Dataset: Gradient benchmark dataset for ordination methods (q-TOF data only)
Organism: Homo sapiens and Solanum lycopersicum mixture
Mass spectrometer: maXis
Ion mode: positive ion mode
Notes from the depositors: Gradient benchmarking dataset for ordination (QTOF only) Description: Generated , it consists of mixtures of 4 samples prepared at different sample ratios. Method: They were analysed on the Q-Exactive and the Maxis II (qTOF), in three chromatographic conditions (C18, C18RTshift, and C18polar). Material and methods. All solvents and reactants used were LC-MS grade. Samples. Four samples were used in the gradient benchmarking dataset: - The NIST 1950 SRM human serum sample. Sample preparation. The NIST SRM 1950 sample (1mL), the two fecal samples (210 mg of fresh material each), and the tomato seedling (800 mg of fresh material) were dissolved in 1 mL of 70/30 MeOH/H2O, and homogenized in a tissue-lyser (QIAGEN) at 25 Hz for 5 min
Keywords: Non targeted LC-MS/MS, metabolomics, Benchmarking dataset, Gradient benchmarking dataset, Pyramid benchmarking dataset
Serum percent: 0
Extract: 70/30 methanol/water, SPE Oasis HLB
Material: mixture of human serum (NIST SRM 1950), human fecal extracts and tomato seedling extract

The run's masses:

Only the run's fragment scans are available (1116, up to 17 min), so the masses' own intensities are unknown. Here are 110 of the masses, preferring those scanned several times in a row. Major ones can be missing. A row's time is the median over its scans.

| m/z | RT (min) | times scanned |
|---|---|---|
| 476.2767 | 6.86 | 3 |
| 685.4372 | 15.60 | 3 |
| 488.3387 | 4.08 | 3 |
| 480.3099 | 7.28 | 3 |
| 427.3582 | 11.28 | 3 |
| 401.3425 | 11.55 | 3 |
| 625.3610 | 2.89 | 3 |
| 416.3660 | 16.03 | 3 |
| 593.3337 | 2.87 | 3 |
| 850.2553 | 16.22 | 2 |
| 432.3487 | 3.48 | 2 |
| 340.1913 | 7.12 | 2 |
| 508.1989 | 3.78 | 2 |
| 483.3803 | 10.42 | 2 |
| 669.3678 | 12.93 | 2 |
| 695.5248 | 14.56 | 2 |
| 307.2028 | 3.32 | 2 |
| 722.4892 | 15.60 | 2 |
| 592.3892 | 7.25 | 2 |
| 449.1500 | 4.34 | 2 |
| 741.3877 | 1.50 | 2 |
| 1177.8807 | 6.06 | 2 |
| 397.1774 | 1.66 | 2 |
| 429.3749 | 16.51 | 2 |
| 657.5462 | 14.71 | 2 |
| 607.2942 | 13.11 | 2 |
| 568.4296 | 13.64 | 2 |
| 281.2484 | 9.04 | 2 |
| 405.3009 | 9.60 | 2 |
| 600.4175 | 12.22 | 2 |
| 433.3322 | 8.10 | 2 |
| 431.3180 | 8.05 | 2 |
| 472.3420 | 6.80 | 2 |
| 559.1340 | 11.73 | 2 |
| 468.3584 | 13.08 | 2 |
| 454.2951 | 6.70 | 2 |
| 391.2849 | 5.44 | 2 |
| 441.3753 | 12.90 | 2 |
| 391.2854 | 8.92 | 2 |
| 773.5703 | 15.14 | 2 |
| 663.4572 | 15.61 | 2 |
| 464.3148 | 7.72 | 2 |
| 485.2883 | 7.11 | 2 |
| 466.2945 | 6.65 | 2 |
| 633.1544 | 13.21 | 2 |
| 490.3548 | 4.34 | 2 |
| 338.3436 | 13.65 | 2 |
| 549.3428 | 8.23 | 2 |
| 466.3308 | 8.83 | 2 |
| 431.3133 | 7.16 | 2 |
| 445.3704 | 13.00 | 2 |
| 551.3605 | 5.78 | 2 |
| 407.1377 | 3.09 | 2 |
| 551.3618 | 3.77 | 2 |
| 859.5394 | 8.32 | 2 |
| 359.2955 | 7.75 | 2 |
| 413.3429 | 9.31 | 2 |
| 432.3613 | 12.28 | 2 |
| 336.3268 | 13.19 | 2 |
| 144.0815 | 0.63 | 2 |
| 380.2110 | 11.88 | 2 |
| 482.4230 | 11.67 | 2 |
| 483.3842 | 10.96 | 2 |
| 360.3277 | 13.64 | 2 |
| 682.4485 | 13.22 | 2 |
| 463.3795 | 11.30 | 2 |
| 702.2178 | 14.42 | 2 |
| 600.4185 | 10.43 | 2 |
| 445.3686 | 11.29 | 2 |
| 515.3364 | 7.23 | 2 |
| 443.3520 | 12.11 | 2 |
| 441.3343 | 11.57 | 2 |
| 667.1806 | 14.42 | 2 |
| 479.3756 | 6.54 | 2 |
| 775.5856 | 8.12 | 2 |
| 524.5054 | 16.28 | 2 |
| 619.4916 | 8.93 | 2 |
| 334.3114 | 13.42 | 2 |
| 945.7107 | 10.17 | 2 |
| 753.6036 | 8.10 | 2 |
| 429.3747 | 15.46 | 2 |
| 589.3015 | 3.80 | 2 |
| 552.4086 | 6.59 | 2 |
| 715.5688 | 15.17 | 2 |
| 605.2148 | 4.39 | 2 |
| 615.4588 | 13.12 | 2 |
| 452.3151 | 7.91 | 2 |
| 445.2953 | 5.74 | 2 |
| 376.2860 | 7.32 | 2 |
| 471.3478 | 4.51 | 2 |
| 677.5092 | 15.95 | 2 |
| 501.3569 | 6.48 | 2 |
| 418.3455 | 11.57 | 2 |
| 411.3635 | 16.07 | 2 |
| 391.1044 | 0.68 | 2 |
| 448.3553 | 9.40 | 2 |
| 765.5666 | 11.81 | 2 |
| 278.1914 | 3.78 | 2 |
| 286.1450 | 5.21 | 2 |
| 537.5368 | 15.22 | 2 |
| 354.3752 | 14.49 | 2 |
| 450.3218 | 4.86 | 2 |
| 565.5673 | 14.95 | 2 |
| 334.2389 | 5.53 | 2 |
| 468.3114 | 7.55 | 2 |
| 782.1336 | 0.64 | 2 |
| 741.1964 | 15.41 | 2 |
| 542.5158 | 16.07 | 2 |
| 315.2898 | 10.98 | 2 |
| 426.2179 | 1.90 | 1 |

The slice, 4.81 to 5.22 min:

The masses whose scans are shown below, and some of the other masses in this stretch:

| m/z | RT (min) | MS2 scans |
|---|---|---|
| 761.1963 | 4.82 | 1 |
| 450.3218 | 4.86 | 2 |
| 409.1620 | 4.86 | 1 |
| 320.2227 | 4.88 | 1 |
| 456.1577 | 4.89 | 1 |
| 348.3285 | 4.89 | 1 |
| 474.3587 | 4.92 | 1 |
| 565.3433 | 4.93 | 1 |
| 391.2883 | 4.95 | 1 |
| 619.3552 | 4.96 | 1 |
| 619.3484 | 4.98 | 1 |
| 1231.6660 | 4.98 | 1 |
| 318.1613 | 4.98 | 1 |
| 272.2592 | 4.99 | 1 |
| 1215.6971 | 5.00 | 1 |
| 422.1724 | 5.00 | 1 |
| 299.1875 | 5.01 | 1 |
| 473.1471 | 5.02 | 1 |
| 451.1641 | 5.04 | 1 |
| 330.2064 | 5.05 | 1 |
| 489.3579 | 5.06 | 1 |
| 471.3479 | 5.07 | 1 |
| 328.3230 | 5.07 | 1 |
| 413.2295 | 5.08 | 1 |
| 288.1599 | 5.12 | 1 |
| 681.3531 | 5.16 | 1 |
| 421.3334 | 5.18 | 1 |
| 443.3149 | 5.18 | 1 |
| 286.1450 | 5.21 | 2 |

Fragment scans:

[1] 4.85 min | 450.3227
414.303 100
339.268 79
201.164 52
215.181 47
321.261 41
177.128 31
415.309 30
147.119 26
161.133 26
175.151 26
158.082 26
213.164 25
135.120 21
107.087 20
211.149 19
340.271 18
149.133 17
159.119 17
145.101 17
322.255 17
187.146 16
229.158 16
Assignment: Tentatively Glycoursodeoxycholic acid, CC(CCC(=O)NCC(=O)O)C1CCC2C3C(O)CC4CC(O)CCC4(C)C3CCC12C (C26H43NO5, [M+H]+). Likely class: Steroids and steroid derivatives.
Possible structures for C26H43NO5 [M+H]+ (probability): Glycoursodeoxycholic acid, CC(CCC(=O)NCC(=O)O)C1CCC2C3C(O)CC4CC(O)CCC4(C)C3CCC12C (0.67) | glycodeoxycholic acid, CC(CCC(=O)NCC(=O)O)C1CCC2C3CCC4CC(O)CCC4(C)C3CC(O)C12C (0.03) | not listed (0.30)
Annotated peaks: 145.101 C11H13+ | 149.133 C11H17+ | 158.082 C7H12NO3+ | 161.133 C12H17+ | 177.128 C12H17O+ | 201.164 C15H21+ | 211.149 C16H19+ | 213.164 C16H21+ | 215.181 C16H23+ | 229.158 C16H21O+ | 339.268 C24H35O+ | 414.303 C26H40NO3+ (2 H2O lost)

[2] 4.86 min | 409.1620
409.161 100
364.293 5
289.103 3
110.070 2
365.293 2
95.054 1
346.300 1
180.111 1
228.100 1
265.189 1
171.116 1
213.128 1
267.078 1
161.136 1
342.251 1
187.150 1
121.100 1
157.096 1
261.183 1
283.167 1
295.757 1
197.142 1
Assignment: Best ion formula, uncertain: C22H26NaO6+. This scan alone may not settle the call.

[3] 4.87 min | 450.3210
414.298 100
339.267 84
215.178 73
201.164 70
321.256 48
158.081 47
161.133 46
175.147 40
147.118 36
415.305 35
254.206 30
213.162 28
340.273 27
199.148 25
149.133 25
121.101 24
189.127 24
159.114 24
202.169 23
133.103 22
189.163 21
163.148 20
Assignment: Best ion formula, uncertain: C26H44NO5+. This scan alone may not settle the call.

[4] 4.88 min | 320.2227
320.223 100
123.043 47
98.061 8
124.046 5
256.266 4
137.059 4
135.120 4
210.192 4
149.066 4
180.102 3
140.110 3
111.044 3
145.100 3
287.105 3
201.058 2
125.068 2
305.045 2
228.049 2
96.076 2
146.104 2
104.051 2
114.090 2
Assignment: Best ion formula, uncertain: C19H30NO3+.
Annotated peaks: 98.061 C5H8NO+ | 111.044 C6H7O2+ | 123.043 C7H7O2+ | 180.102 C10H14NO2+ | 320.223 C19H30NO3+ precursor

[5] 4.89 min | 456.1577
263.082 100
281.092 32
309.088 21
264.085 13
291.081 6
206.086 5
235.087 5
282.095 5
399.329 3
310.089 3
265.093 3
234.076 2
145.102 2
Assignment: Likely formula C26H21N3O5 ([M+H]+, ion C26H22N3O5+).
Possible structures for C26H21N3O5 [M+H]+ (probability): O=C(NC(Cc1ccccc1)C(=O)O)c1cc2c([nH]c3ccccc32)c(-c2ccc(CO)o2)n1 (in silico) (0.21) | not listed (0.79)
Annotated peaks: 235.087 C15H11N2O+ | 263.082 C16H11N2O2+ | 281.092 C16H13N2O3+ | 309.088 C17H13N2O4+

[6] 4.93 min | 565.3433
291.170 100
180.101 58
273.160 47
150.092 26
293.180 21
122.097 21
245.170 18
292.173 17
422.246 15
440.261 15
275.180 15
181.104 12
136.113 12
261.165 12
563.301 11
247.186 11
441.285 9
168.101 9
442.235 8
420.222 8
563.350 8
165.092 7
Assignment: Low-mass fragments fit 165.092 C10H13O2+, 150.092 C9H12NO+, 136.113 C9H14N+, 122.097 C8H12N+.

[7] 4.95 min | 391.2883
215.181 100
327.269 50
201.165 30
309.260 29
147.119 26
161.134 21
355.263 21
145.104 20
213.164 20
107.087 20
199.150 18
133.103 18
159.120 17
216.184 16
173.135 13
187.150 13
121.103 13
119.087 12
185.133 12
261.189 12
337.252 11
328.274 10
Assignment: Low-mass fragments fit 161.134 C12H17+.

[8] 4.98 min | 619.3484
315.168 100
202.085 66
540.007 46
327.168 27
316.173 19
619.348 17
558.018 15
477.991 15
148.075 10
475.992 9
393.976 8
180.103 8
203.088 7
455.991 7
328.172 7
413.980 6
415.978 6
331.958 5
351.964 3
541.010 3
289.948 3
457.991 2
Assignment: [M+Na]+ of C33H48N4O6, probably Stercobilinogen, CCC1C(=O)NC(Cc2[nH]c(Cc3[nH]c(CC4NC(=O)C(C)C4CC)c(C)c3CCC(=O)O)c(CCC(=O)O)c2C)C1C.
Possible structures for C33H48N4O6 [M+Na]+ (probability): Stercobilinogen, CCC1C(=O)NC(Cc2[nH]c(Cc3[nH]c(CC4NC(=O)C(C)C4CC)c(C)c3CCC(=O)O)c(CCC(=O)O)c2C)C1C (0.71) | not listed (0.29)
Annotated peaks: 148.075 C7H8N4+• | 180.103 C10H14NO2+ | 202.085 C10H13NNaO2+ | 619.348 C33H48N4NaO6+ precursor

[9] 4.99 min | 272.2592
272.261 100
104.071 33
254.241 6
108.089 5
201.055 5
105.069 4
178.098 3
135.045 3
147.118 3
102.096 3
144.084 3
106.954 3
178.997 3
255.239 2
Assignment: Likely formula C16H33NO2 ([M+H]+, ion C16H34NO2+). Likely class: Carboxylic acids and derivatives.
Possible structures (probability): 2-(Dodecyldimethylammonio)acetate, CCCCCCCCCCCC[N+](C)(C)CC(=O)[O-] as [M+H]+ (0.22) | Dodecyl methacrylate, C=C(C)C(=O)OCCCCCCCCCCCC as [M+NH4]+ (0.06) | not listed (0.72)
Annotated peaks: 104.071 C4H10NO2+ | 147.118 C11H15+ | 272.261 C16H34NO2+ precursor

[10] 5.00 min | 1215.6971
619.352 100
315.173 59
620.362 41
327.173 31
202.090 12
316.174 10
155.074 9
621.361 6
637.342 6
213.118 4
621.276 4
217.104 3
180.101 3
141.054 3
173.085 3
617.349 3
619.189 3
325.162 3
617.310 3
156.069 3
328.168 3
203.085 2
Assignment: Best ion formula, uncertain: C66H96N8NaO12+. Much of the strong signal is not assigned to this ion.

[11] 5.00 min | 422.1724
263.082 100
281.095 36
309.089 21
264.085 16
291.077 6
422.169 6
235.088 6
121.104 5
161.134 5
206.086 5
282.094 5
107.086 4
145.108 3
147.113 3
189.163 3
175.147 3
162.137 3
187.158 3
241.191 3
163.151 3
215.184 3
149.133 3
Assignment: Likely formula C23H23N3O5 ([M+H]+, ion C23H24N3O5+).
Possible structures for C23H23N3O5 [M+H]+ (probability): CC(C)CC(NC(=O)c1cc2c([nH]c3ccccc32)c(-c2ccc(CO)o2)n1)C(=O)O (in silico) (0.11) | CCC(C)C(NC(=O)c1cc2c([nH]c3ccccc32)c(-c2ccc(CO)o2)n1)C(=O)O (in silico) (0.08) | not listed (0.81)
Annotated peaks: 107.086 C8H11+ | 235.088 C15H11N2O+ | 263.082 C16H11N2O2+ | 291.077 C17H11N2O3+ | 309.089 C17H13N2O4+ | 422.169 C23H24N3O5+ precursor

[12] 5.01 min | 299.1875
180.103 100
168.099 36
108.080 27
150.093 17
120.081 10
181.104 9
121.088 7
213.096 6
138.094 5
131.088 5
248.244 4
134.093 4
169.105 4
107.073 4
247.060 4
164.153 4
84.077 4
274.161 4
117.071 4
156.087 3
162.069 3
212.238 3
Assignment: Low-mass fragments fit 120.081 C8H10N+, 108.080 C7H10N+.

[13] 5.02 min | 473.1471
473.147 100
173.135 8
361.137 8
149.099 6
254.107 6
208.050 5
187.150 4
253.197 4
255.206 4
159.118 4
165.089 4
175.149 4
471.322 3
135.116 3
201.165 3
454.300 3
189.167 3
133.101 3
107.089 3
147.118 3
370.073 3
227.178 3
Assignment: The ion is C22H27ClN2NaO6+. Another ion of the same compound would help confirm this.

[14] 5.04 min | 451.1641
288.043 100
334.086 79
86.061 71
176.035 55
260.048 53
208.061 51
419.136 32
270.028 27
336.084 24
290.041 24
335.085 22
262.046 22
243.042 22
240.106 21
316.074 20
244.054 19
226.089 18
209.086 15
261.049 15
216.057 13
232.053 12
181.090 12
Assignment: Likely formula C22H27ClN2O6 ([M+H]+, ion C22H28ClN2O6+).
Possible structures for C22H27ClN2O6 [M+H]+ (probability): N-acetylamlodipine, CCOC(=O)C1=C(COCCNC(C)=O)NC(C)=C(C(=O)OC)C1c1ccccc1Cl (0.53) | not listed (0.47)
Annotated peaks: 86.061 C4H8NO+ | 176.035 C9H6NO3+ | 208.061 C10H10NO4+ | 216.057 C13H11ClN+ | 232.053 C13H11ClNO+ | 260.048 C14H11ClNO2+ | 262.046 C13H10O6+• | 270.028 C12H11ClO5+• | 288.043 C15H11ClNO3+ | 316.074 C17H15ClNO3+ | 334.086 C17H17ClNO4+ | 335.085 C21H16ClO2+ | 419.136 C21H24ClN2O5+ (CH4O lost)

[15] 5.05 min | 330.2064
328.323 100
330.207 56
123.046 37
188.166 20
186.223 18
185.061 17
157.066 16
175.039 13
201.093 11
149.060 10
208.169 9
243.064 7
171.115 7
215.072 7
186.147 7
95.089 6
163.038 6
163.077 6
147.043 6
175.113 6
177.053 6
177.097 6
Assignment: Best ion formula, uncertain: C20H28NO3+. This scan alone may not settle the call.

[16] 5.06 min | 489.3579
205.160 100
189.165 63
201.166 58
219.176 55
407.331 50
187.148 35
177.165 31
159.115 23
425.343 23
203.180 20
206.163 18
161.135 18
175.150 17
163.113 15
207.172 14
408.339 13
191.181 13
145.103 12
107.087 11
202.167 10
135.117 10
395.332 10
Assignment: [M+H]+ of C30H48O5: euscaphic acid, CC1CCC2(C(=O)O)CCC3(C)C(=CCC4C5(C)CC(O)C(O)C(C)(C)C5CCC43C)C2C1(C)O, or an isomer much like it. Likely class: Prenol lipids.
Possible structures for C30H48O5 [M+H]+ (probability): euscaphic acid, CC1CCC2(C(=O)O)CCC3(C)C(=CCC4C5(C)CC(O)C(O)C(C)(C)C5CCC43C)C2C1(C)O (0.24) | arjunic acid, CC1(C)CCC2(C(=O)O)CCC3(C)C(=CCC4C5(C)CC(O)C(O)C(C)(C)C5CCC43C)C2C1O (0.07) | CC(C(=O)O)C1(O)CCC2C3=CCC4C5(C)CC(O)C(O)C(C)(C)C5CCC4(C)C3(C)CCC21C (0.04) | CC1(C)CCC2(C(=O)O)CCC3(C)C(=CCC4C5(C)CC(O)C(O)C(C)(C)C5CCC43C)C2(O)C1 (0.04) | not listed (0.61)
Annotated peaks: 135.117 C10H15+ | 177.165 C13H21+ | 187.148 C14H19+ | 189.165 C14H21+ | 203.180 C15H23+ | 205.160 C14H21O+ | 219.176 C15H23O+ | 395.332 C28H43O+ (C2H6O4 lost) | 407.331 C29H43O+ | 408.339 C29H44O+• | 425.343 C29H45O2+ (CH2O2 + H2O lost)

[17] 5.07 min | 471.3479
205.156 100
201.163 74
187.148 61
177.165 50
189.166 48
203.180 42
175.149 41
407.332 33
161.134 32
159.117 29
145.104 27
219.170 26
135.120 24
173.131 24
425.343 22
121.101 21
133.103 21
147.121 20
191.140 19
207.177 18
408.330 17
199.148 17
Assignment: Elutes with scan 16, and together they fit one molecule, C30H48O5, as [M+H]+ there and [M+H-H2O]+ here. The ion is then C30H47O4+.

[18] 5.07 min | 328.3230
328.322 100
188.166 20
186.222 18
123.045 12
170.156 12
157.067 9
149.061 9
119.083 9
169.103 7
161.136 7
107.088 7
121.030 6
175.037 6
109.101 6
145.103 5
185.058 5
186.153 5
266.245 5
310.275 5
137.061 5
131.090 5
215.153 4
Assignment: Best ion formula, uncertain: C20H42NO2+. This scan alone may not settle the call.

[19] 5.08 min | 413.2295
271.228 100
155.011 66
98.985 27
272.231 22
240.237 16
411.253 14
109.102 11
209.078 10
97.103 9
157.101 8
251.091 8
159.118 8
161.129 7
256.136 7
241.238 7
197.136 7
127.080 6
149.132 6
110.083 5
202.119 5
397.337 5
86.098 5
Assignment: Best ion formula, uncertain: C18H38O8P+.
Possible structures for C18H37O8P [M+H]+ (probability): CCCCCCCCCCCC(=O)OCCCOP(=O)(O)OCC(O)CO (0.16) | CCCCCCCCCCCCCC(=O)OC(COCO)COP(=O)(O)O (0.05) | not listed (0.79)
Annotated peaks: 98.985 H4O4P+ | 109.102 C8H13+ | 149.132 C11H17+ | 155.011 C3H8O5P+ | 157.101 C12H13+ | 159.118 C12H15+ | 271.228 C16H31O3+

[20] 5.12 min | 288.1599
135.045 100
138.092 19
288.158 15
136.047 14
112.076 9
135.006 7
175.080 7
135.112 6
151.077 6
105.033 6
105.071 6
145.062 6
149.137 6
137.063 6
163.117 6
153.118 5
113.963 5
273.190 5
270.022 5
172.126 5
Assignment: Low-mass fragments fit 138.092 C8H12NO+, 112.076 C6H10NO+, 105.071 C8H9+. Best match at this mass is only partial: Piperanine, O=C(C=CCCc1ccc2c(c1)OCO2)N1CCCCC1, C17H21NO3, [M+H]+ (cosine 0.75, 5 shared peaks).

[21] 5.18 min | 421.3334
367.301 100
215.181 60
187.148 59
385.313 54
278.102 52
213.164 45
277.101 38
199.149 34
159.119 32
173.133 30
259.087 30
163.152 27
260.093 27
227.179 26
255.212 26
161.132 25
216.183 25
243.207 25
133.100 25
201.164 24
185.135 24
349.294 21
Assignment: The ion is C26H45O4+. Likely class: Steroids and steroid derivatives.
Possible structures for C26H46O5 [M+H-H2O]+ (probability): CC(CCC(O)CCO)C1CCC2C3C(O)CC4CC(O)CCC4(C)C3CC(O)C12C (0.23) | not listed (0.77)
Annotated peaks: 133.100 C10H13+ | 161.132 C12H17+ | 173.133 C13H17+ | 187.148 C14H19+ | 199.149 C15H19+ | 201.164 C15H21+ | 213.164 C16H21+ | 215.181 C16H23+ | 227.179 C17H23+ | 367.301 C26H39O+ (3 H2O lost) | 385.313 C26H41O2+ (2 H2O lost)

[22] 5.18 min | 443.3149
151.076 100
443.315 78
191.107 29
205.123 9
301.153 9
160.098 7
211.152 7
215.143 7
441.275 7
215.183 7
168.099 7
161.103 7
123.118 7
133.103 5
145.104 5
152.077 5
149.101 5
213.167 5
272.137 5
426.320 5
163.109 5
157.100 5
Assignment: Best ion formula, uncertain: C28H43O4+. This scan alone may not settle the call.
Possible structures for C28H42O4 [M+H]+ (probability): CC(=CCCC(C)=CCCC1(C)CCc2cc(O)c(C)c(C)c2O1)CCC=C(CO)CO (0.11) | atomaric acid, COc1cc(C)c(O)c(CC2(C)C(C)CCC3(C)C(CCC(=O)O)C(=C(C)C)CCC23)c1 (0.05) | COc1cc(C)c(O)c(CC=C(C)CC2=C(CC(C)(C)O)C(O)C3(C)CCCC3(C)C2)c1 (0.03) | not listed (0.81)
Annotated peaks: 123.118 C9H15+ | 151.076 C9H11O2+ | 191.107 C12H15O2+ | 205.123 C13H17O2+ | 215.143 C15H19O+ | 443.315 C28H43O4+ precursor

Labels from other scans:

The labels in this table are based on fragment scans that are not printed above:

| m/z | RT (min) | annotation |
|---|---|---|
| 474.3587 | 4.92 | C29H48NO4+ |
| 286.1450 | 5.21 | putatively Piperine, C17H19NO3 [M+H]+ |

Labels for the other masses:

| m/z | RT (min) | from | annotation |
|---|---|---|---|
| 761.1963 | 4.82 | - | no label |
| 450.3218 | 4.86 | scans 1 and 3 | tentatively Glycoursodeoxycholic acid, C26H43NO5 [M+H]+ |
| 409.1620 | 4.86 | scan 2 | tentatively C22H26NaO6+ |
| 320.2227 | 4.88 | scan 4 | tentatively C19H30NO3+ |
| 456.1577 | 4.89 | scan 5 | probably C26H21N3O5 [M+H]+ |
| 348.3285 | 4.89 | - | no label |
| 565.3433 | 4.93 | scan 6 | no label |
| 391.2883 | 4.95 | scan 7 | no label |
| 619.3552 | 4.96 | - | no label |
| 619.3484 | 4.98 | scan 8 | likely Stercobilinogen, C33H48N4O6 [M+Na]+ |
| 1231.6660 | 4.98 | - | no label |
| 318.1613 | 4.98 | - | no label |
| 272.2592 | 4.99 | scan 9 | probably C16H33NO2 [M+H]+ |
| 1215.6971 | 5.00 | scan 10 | tentatively C66H96N8NaO12+ (the spectrum may be mixed) |
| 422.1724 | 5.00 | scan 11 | probably C23H23N3O5 [M+H]+ |
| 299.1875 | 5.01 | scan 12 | no label |
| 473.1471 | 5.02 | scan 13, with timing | probably [M+Na]+ of the molecule that gives 451.1641 (C22H27ClN2O6) |
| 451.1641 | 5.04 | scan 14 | probably C22H27ClN2O6 [M+H]+ |
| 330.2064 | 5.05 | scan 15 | tentatively C20H28NO3+ |
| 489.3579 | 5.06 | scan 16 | euscaphic acid or an isomer, C30H48O5 [M+H]+ |
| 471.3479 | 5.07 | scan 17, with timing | probably [M+H-H2O]+ of the molecule that gives 489.3579 (euscaphic acid or an isomer) |
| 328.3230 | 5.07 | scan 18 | tentatively C20H42NO2+ |
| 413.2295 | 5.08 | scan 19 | tentatively C18H38O8P+ |
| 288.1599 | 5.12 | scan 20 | no label |
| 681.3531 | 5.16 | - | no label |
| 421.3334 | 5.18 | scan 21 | C26H45O4+ |
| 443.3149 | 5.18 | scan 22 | tentatively C28H43O4+ |

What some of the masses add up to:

- At 5.04 min, 2 masses probably come from one molecule, C22H27ClN2O6: 451.1641 [M+H]+ and 473.1471 [M+Na]+.
- At 5.06 min, 2 masses probably come from one molecule, euscaphic acid or an isomer (C30H48O5): 489.3579 [M+H]+ and 471.3479 [M+H-H2O]+.